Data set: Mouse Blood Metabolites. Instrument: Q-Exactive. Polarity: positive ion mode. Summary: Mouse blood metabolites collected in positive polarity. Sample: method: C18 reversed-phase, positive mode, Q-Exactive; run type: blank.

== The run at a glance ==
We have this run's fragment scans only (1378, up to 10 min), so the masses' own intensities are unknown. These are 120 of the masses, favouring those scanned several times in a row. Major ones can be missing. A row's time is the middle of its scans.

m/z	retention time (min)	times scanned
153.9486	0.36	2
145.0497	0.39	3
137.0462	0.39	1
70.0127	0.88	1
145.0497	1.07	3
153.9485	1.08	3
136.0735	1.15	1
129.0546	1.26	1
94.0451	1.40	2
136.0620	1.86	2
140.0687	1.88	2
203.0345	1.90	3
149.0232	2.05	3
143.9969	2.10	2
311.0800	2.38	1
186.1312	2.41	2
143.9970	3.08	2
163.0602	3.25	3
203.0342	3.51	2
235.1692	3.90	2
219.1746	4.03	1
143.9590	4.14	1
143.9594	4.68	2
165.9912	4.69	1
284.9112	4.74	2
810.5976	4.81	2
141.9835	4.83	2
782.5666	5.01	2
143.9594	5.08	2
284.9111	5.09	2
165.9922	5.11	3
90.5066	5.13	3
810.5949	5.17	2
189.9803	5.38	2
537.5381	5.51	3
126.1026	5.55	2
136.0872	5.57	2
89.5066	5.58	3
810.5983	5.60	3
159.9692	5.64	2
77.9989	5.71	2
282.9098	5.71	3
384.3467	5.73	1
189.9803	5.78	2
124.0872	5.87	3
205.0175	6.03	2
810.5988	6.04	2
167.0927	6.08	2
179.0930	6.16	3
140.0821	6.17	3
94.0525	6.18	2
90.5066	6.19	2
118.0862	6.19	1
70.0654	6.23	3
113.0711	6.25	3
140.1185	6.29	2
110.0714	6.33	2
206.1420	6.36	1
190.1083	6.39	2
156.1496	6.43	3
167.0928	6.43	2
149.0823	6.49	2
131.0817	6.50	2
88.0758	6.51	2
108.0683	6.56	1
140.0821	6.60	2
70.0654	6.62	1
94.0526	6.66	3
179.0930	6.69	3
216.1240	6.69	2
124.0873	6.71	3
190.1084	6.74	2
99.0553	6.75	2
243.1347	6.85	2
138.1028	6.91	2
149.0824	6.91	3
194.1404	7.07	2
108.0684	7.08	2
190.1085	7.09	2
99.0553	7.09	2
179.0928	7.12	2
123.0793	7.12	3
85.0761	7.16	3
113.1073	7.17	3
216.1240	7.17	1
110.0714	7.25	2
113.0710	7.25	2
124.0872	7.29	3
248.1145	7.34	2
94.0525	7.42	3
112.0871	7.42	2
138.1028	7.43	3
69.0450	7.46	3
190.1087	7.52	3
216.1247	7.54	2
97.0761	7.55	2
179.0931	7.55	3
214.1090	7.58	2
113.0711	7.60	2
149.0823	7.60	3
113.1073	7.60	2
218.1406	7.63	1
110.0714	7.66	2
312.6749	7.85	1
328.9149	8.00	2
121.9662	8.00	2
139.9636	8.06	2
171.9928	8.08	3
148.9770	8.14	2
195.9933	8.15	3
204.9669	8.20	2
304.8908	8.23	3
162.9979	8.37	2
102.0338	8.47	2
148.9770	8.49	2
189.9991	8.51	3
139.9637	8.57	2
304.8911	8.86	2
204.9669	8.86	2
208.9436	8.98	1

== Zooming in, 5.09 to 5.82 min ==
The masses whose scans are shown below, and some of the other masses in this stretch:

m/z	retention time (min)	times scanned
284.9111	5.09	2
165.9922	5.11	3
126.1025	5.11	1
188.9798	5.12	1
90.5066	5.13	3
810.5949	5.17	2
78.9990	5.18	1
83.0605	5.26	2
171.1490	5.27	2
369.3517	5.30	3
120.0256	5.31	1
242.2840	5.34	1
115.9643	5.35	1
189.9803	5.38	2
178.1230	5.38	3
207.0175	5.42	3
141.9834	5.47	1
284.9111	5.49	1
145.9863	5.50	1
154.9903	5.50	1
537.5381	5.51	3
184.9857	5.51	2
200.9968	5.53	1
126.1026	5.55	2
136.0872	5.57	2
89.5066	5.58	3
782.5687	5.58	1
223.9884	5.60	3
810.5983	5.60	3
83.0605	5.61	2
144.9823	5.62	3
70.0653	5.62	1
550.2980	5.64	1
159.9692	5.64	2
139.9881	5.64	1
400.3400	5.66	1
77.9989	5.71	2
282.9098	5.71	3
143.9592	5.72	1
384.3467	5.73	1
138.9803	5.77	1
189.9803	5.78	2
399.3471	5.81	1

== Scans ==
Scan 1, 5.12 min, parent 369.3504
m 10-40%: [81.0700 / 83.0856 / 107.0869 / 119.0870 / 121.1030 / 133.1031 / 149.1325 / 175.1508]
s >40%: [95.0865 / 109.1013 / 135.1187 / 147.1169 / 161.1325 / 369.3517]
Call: The ion is C27H45+. Likely class: Steroids and steroid derivatives.
Fragment ions:
- 81.0700 = C6H9+
- 83.0856 = C6H11+
- 95.0865 = C7H11+
- 109.1013 = C8H13+
- 147.1169 = C11H15+
- 149.1325 = C11H17+
- 161.1325 = C12H17+
- 369.3517 = precursor

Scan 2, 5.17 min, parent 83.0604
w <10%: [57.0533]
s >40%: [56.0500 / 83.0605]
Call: C4H7N2+; most likely C4H6N2 as [M+H]+. No structure assigned.
Structure candidates for C4H6N2 [M+H]+, most likely first:
- 0.15 Fomepizole, Cc1cn[nH]c1
- 0.08 4-methylimidazole, Cc1cnc[nH]1
- 0.08 1-Methylimidazole, Cn1ccnc1
- 0.04 2-Methylimidazole, Cc1ncc[nH]1
- 0.65 something else
Fragment ions:
- 56.0500 = C3H6N+ (loss of HCN)
- 83.0605 = precursor

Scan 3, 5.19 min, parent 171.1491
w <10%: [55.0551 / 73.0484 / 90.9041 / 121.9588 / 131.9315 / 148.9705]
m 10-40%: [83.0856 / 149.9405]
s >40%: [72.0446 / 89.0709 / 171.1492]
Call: C9H19N2O+; most likely C9H18N2O as [M+H]+. No structure assigned.
Structure candidates for C9H18N2O [M+H]+, most likely first:
- 0.27 3-Cyclohexyl-1,1-dimethylurea, CN(C)C(=O)NC1CCCCC1
- 0.73 something else
Fragment ions:
- 55.0551 = C4H7+
- 72.0446 = C3H6NO+ (loss of C6H13N)
- 83.0856 = C6H11+ (loss of C3H8N2O)
- 89.0709 = C3H9N2O+ (loss of C6H10)
- 171.1492 = precursor

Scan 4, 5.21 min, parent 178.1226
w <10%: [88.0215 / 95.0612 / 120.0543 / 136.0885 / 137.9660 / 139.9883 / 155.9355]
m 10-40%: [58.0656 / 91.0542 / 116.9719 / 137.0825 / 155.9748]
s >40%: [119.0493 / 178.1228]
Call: C11H16NO+; most likely C11H16NO as [M]+. No structure assigned. A better scan would help confirm this.
Structure candidates for C11H16NO [M]+, most likely first:
- 0.30 (2-formylphenyl)methyl-trimethylazanium, C[N+](C)(C)Cc1ccccc1C=O
- 0.17 trimethyl(phenacyl)azanium, C[N+](C)(C)CC(=O)c1ccccc1
- 0.15 (3-formylphenyl)methyl-trimethylazanium, C[N+](C)(C)Cc1cccc(C=O)c1
- 0.04 (4-formylphenyl)methyl-trimethylazanium, C[N+](C)(C)Cc1ccc(C=O)cc1
- 0.34 something else
Fragment ions:
- 58.0656 = C3H8N+
- 91.0542 = C7H7+ (loss of C4H9NO)
- 119.0493 = C8H7O+ (loss of C3H9N)
- 137.0825 = C8H11NO+•
- 178.1228 = precursor

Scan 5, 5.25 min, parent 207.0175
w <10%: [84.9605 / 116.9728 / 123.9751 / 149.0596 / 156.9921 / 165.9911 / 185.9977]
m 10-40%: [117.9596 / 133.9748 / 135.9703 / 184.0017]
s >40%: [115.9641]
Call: Likely inorganic or metal-containing ion.

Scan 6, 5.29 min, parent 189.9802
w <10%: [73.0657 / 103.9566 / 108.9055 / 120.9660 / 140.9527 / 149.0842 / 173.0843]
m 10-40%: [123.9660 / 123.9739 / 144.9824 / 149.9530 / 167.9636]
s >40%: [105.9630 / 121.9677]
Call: Likely inorganic or metal-containing ion.

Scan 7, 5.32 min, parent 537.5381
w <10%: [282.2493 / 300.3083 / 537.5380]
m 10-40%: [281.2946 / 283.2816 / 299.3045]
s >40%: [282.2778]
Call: Tentatively N-[2-(hexadecanoylamino)ethyl]hexadecanamide, CCCCCCCCCCCCCCCC(=O)NCCNC(=O)CCCCCCCCCCCCCCC or a related isomer (C34H68N2O2, [M+H]+). Likely class: Fatty Acyls.
Fragment ions:
- 281.2946 = C18H37N2+
- 282.2778 = C18H36NO+
- 299.3045 = C18H39N2O+
- 537.5380 = precursor

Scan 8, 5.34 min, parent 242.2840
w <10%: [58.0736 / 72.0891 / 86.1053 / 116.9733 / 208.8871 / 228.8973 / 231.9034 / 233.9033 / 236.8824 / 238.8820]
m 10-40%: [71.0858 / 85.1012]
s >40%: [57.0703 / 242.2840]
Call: The ion is C16H36N+. Likely class: Organonitrogen compounds.
Fragment ions:
- 57.0703 = C4H9+
- 71.0858 = C5H11+
- 85.1012 = C6H13+
- 242.2840 = precursor

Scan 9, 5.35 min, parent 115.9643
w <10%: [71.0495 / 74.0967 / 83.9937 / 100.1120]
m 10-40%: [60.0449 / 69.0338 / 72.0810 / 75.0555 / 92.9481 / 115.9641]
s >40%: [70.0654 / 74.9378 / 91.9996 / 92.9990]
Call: No annotation.

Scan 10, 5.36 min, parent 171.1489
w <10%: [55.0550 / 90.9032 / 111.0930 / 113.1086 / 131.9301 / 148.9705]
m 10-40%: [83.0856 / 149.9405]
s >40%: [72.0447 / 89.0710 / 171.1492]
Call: C9H19N2O+; most likely C9H18N2O as [M+H]+. No structure assigned.
Fragment ions:
- 55.0550 = C4H7+
- 72.0447 = C3H6NO+ (loss of C6H13N)
- 83.0856 = C6H11+ (loss of C3H8N2O)
- 89.0710 = C3H9N2O+ (loss of C6H10)
- 111.0930 = C6H11N2+ (loss of C3H8O)
- 113.1086 = C6H13N2+ (loss of C3H6O)
- 171.1492 = precursor

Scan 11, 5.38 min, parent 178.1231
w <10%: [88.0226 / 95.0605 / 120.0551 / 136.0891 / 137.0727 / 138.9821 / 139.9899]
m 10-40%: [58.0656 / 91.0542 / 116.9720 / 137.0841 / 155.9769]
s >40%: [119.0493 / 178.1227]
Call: C11H16NO+; most likely C11H16NO as [M]+. No structure assigned.
Structure candidates for C11H16NO [M]+, most likely first:
- 0.34 (2-formylphenyl)methyl-trimethylazanium, C[N+](C)(C)Cc1ccccc1C=O
- 0.18 trimethyl(phenacyl)azanium, C[N+](C)(C)CC(=O)c1ccccc1
- 0.16 (3-formylphenyl)methyl-trimethylazanium, C[N+](C)(C)Cc1cccc(C=O)c1
- 0.05 (4-formylphenyl)methyl-trimethylazanium, C[N+](C)(C)Cc1ccc(C=O)cc1
- 0.27 something else
Fragment ions:
- 58.0656 = C3H8N+
- 91.0542 = C7H7+ (loss of C4H9NO)
- 119.0493 = C8H7O+ (loss of C3H9N)
- 137.0841 = C8H11NO+•
- 178.1227 = precursor

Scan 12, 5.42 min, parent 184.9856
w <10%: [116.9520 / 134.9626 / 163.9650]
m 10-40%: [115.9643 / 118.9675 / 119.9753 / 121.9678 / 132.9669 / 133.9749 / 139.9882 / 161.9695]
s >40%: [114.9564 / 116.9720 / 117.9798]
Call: Likely inorganic or metal-containing ion.

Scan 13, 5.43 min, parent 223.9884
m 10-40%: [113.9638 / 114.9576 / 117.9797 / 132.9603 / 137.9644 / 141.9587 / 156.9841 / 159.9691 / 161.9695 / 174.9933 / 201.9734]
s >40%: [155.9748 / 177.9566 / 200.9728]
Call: Likely inorganic or metal-containing ion.

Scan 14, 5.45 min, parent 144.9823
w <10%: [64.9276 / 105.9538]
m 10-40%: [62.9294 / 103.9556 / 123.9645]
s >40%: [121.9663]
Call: Likely inorganic or metal-containing ion.

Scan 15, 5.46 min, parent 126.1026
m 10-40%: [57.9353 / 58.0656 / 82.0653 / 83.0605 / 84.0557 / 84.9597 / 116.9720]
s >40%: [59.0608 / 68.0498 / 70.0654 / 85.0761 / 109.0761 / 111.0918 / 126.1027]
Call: The ion is C6H12N3+.
Fragment ions:
- 58.0656 = C3H8N+ (loss of C3H4N2)
- 59.0608 = C2H7N2+ (loss of C4H5N)
- 68.0498 = C4H6N+ (loss of C2H6N2)
- 70.0654 = C4H8N+ (loss of C2H4N2)
- 82.0653 = C5H8N+ (loss of CH4N2)
- 83.0605 = C4H7N2+ (loss of C2H5N)
- 84.0557 = C3H6N3+ (loss of C3H6)
- 85.0761 = C4H9N2+ (loss of C2H3N)
- 109.0761 = C6H9N2+ (loss of NH3)
- 126.1027 = precursor

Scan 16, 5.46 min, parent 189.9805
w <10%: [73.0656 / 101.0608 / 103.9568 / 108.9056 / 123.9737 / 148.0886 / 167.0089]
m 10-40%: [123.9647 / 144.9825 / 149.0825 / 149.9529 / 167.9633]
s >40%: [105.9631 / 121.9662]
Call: Likely inorganic or metal-containing ion.

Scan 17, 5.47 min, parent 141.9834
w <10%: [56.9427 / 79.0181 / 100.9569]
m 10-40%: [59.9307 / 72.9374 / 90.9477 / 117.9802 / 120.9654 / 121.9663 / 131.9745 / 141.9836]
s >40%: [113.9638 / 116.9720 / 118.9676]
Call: By mass alone: 79.0181 C5H3O+.

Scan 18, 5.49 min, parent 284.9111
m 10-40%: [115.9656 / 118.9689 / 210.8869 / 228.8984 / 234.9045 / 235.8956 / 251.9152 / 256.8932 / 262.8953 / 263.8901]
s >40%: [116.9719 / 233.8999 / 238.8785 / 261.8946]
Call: Likely inorganic or metal-containing ion.

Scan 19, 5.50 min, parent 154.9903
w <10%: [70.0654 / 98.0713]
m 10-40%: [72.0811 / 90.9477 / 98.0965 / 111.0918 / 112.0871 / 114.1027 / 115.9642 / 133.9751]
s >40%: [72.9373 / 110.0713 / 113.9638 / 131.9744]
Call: Probably not a sample metabolite as such: iron adduct ion, FeC4H7N2O+.

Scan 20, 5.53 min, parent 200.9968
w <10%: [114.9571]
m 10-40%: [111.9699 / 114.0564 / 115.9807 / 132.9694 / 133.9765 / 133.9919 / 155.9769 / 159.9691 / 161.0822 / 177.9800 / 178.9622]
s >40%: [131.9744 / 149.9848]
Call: Likely inorganic or metal-containing ion.

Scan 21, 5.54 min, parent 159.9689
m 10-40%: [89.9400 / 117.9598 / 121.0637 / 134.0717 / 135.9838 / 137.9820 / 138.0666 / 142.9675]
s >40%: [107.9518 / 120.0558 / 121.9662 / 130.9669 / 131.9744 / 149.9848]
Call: Likely inorganic or metal-containing ion.

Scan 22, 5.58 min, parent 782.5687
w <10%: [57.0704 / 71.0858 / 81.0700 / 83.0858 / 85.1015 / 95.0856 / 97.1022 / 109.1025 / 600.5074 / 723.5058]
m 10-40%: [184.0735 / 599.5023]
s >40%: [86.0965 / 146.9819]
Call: [M+Na]+ of PC 34:1, C42H82NO8P.
Fragment ions:
- 57.0704 = C4H9+
- 71.0858 = C5H11+
- 81.0700 = C6H9+
- 83.0858 = C6H11+
- 85.1015 = C6H13+
- 86.0965 = C5H12N+
- 95.0856 = C7H11+
- 97.1022 = C7H13+
- 146.9819 = C2H5NaO4P+

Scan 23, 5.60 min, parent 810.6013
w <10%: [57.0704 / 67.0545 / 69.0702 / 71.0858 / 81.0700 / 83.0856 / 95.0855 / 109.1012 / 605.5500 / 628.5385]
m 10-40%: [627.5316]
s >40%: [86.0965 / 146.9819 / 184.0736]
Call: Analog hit: PC 34:1 | [M+Na]+ | delta +28.0313 | +C2H4. So [M+Na]+ of C44H86NO8P. The scaffold is a hypothesis.
Fragment ions:
- 71.0858 = C5H11+
- 81.0700 = C6H9+
- 83.0856 = C6H11+
- 86.0965 = C5H12N+
- 95.0855 = C7H11+
- 109.1012 = C8H13+
- 146.9819 = C2H5NaO4P+
- 628.5385 = C35H76NNaO4P+

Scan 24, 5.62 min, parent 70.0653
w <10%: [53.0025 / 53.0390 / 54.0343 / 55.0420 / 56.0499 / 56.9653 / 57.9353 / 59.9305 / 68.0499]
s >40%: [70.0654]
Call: C4H8N+; most likely C4H7N as [M+H]+. No structure assigned.
Structure candidates for C4H7N [M+H]+, most likely first:
- 0.06 Butyronitrile, CCCC#N
- 0.06 Isobutyronitrile, CC(C)C#N
- 0.05 Pyrroline, C1=CNCC1
- 0.83 something else
Fragment ions:
- 53.0390 = C4H5+ (loss of NH3)
- 54.0343 = C3H4N+ (loss of CH4)
- 56.0499 = C3H6N+ (loss of CH2)
- 70.0654 = precursor

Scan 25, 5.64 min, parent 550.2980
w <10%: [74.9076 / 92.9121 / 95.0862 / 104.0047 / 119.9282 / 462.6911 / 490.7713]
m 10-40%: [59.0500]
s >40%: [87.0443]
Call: By mass alone: 95.0862 C7H11+, 87.0443 C4H7O2+, 59.0500 C3H7O+.

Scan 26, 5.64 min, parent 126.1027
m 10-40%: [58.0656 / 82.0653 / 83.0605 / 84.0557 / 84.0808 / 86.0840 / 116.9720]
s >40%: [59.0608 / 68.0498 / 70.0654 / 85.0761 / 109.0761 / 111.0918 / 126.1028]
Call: The ion is C6H12N3+.
Fragment ions:
- 58.0656 = C3H8N+ (loss of C3H4N2)
- 59.0608 = C2H7N2+ (loss of C4H5N)
- 68.0498 = C4H6N+ (loss of C2H6N2)
- 70.0654 = C4H8N+ (loss of C2H4N2)
- 82.0653 = C5H8N+ (loss of CH4N2)
- 83.0605 = C4H7N2+ (loss of C2H5N)
- 84.0557 = C3H6N3+ (loss of C3H6)
- 84.0808 = C5H10N+ (loss of CH2N2)
- 85.0761 = C4H9N2+ (loss of C2H3N)
- 109.0761 = C6H9N2+ (loss of NH3)
- 126.1028 = precursor

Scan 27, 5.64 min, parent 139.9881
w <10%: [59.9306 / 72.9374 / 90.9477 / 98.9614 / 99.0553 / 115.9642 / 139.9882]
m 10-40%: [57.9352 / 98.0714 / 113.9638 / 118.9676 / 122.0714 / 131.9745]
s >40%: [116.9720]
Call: Likely inorganic or metal-containing ion.

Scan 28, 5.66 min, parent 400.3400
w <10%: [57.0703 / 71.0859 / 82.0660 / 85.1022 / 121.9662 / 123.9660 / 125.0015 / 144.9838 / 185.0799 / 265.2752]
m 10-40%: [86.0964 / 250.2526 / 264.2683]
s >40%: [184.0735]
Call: By mass alone: 86.0964 C5H12N+, 71.0859 C5H11+, 57.0703 C4H9+.

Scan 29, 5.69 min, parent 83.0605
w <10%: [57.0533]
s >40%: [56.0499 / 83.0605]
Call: C4H7N2+; most likely C4H6N2 as [M+H]+. No structure assigned.
Structure candidates for C4H6N2 [M+H]+, most likely first:
- 0.39 Fomepizole, Cc1cn[nH]c1
- 0.09 4-methylimidazole, Cc1cnc[nH]1
- 0.52 something else
Fragment ions:
- 56.0499 = C3H6N+ (loss of HCN)
- 83.0605 = precursor

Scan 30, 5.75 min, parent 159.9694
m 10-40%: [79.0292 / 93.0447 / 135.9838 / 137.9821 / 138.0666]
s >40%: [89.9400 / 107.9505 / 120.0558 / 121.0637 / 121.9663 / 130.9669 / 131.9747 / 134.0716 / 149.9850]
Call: Likely inorganic or metal-containing ion.

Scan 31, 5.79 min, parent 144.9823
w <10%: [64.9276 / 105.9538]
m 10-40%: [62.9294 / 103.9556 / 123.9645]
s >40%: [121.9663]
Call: Likely inorganic or metal-containing ion.

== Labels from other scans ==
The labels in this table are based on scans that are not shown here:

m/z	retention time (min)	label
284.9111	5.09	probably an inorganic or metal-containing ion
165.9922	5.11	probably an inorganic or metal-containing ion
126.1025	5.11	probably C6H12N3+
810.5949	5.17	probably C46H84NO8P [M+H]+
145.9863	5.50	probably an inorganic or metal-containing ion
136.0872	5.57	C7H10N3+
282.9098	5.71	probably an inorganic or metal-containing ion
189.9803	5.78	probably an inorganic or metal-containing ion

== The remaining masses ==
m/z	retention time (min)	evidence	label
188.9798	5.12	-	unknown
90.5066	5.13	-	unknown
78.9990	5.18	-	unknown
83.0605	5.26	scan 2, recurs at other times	probably C4H6N2 [M+H]+ (perhaps background, or a peak's tail)
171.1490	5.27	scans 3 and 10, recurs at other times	probably C9H18N2O [M+H]+ (perhaps background, or a peak's tail)
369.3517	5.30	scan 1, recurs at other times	C27H45+ (perhaps background, or a peak's tail)
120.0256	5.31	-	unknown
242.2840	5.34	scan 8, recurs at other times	C16H36N+ (perhaps background, or a peak's tail)
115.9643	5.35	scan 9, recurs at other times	unknown (perhaps background, or a peak's tail)
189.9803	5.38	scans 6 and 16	probably an inorganic or metal-containing ion
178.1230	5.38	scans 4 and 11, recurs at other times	probably C11H16NO [M]+ (perhaps background, or a peak's tail)
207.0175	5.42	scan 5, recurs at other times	probably an inorganic or metal-containing ion (perhaps background, or a peak's tail)
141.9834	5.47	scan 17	unknown
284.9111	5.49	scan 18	probably an inorganic or metal-containing ion
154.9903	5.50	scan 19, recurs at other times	probably an iron adduct ion (perhaps background, or a peak's tail)
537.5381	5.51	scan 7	tentatively N-[2-(hexadecanoylamino)ethyl]hexadecanamide or an isomer, C34H68N2O2 [M+H]+, usually a lab contaminant
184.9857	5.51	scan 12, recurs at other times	probably an inorganic or metal-containing ion (perhaps background, or a peak's tail)
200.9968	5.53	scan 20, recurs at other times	probably an inorganic or metal-containing ion (perhaps background, or a peak's tail)
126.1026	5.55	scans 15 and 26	C6H12N3+
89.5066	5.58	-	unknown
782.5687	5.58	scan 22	PC 34:1, C42H82NO8P [M+Na]+
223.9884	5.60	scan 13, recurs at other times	probably an inorganic or metal-containing ion (perhaps background, or a peak's tail)
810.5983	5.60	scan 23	probably C44H86NO8P [M+Na]+
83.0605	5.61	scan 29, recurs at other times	probably C4H6N2 [M+H]+ (perhaps background, or a peak's tail)
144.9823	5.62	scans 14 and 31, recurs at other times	probably an inorganic or metal-containing ion (perhaps background, or a peak's tail)
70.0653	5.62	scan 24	probably C4H7N [M+H]+
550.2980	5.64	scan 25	unknown
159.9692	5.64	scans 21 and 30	probably an inorganic or metal-containing ion
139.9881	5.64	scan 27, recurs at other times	probably an inorganic or metal-containing ion (perhaps background, or a peak's tail)
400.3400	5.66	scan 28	unknown
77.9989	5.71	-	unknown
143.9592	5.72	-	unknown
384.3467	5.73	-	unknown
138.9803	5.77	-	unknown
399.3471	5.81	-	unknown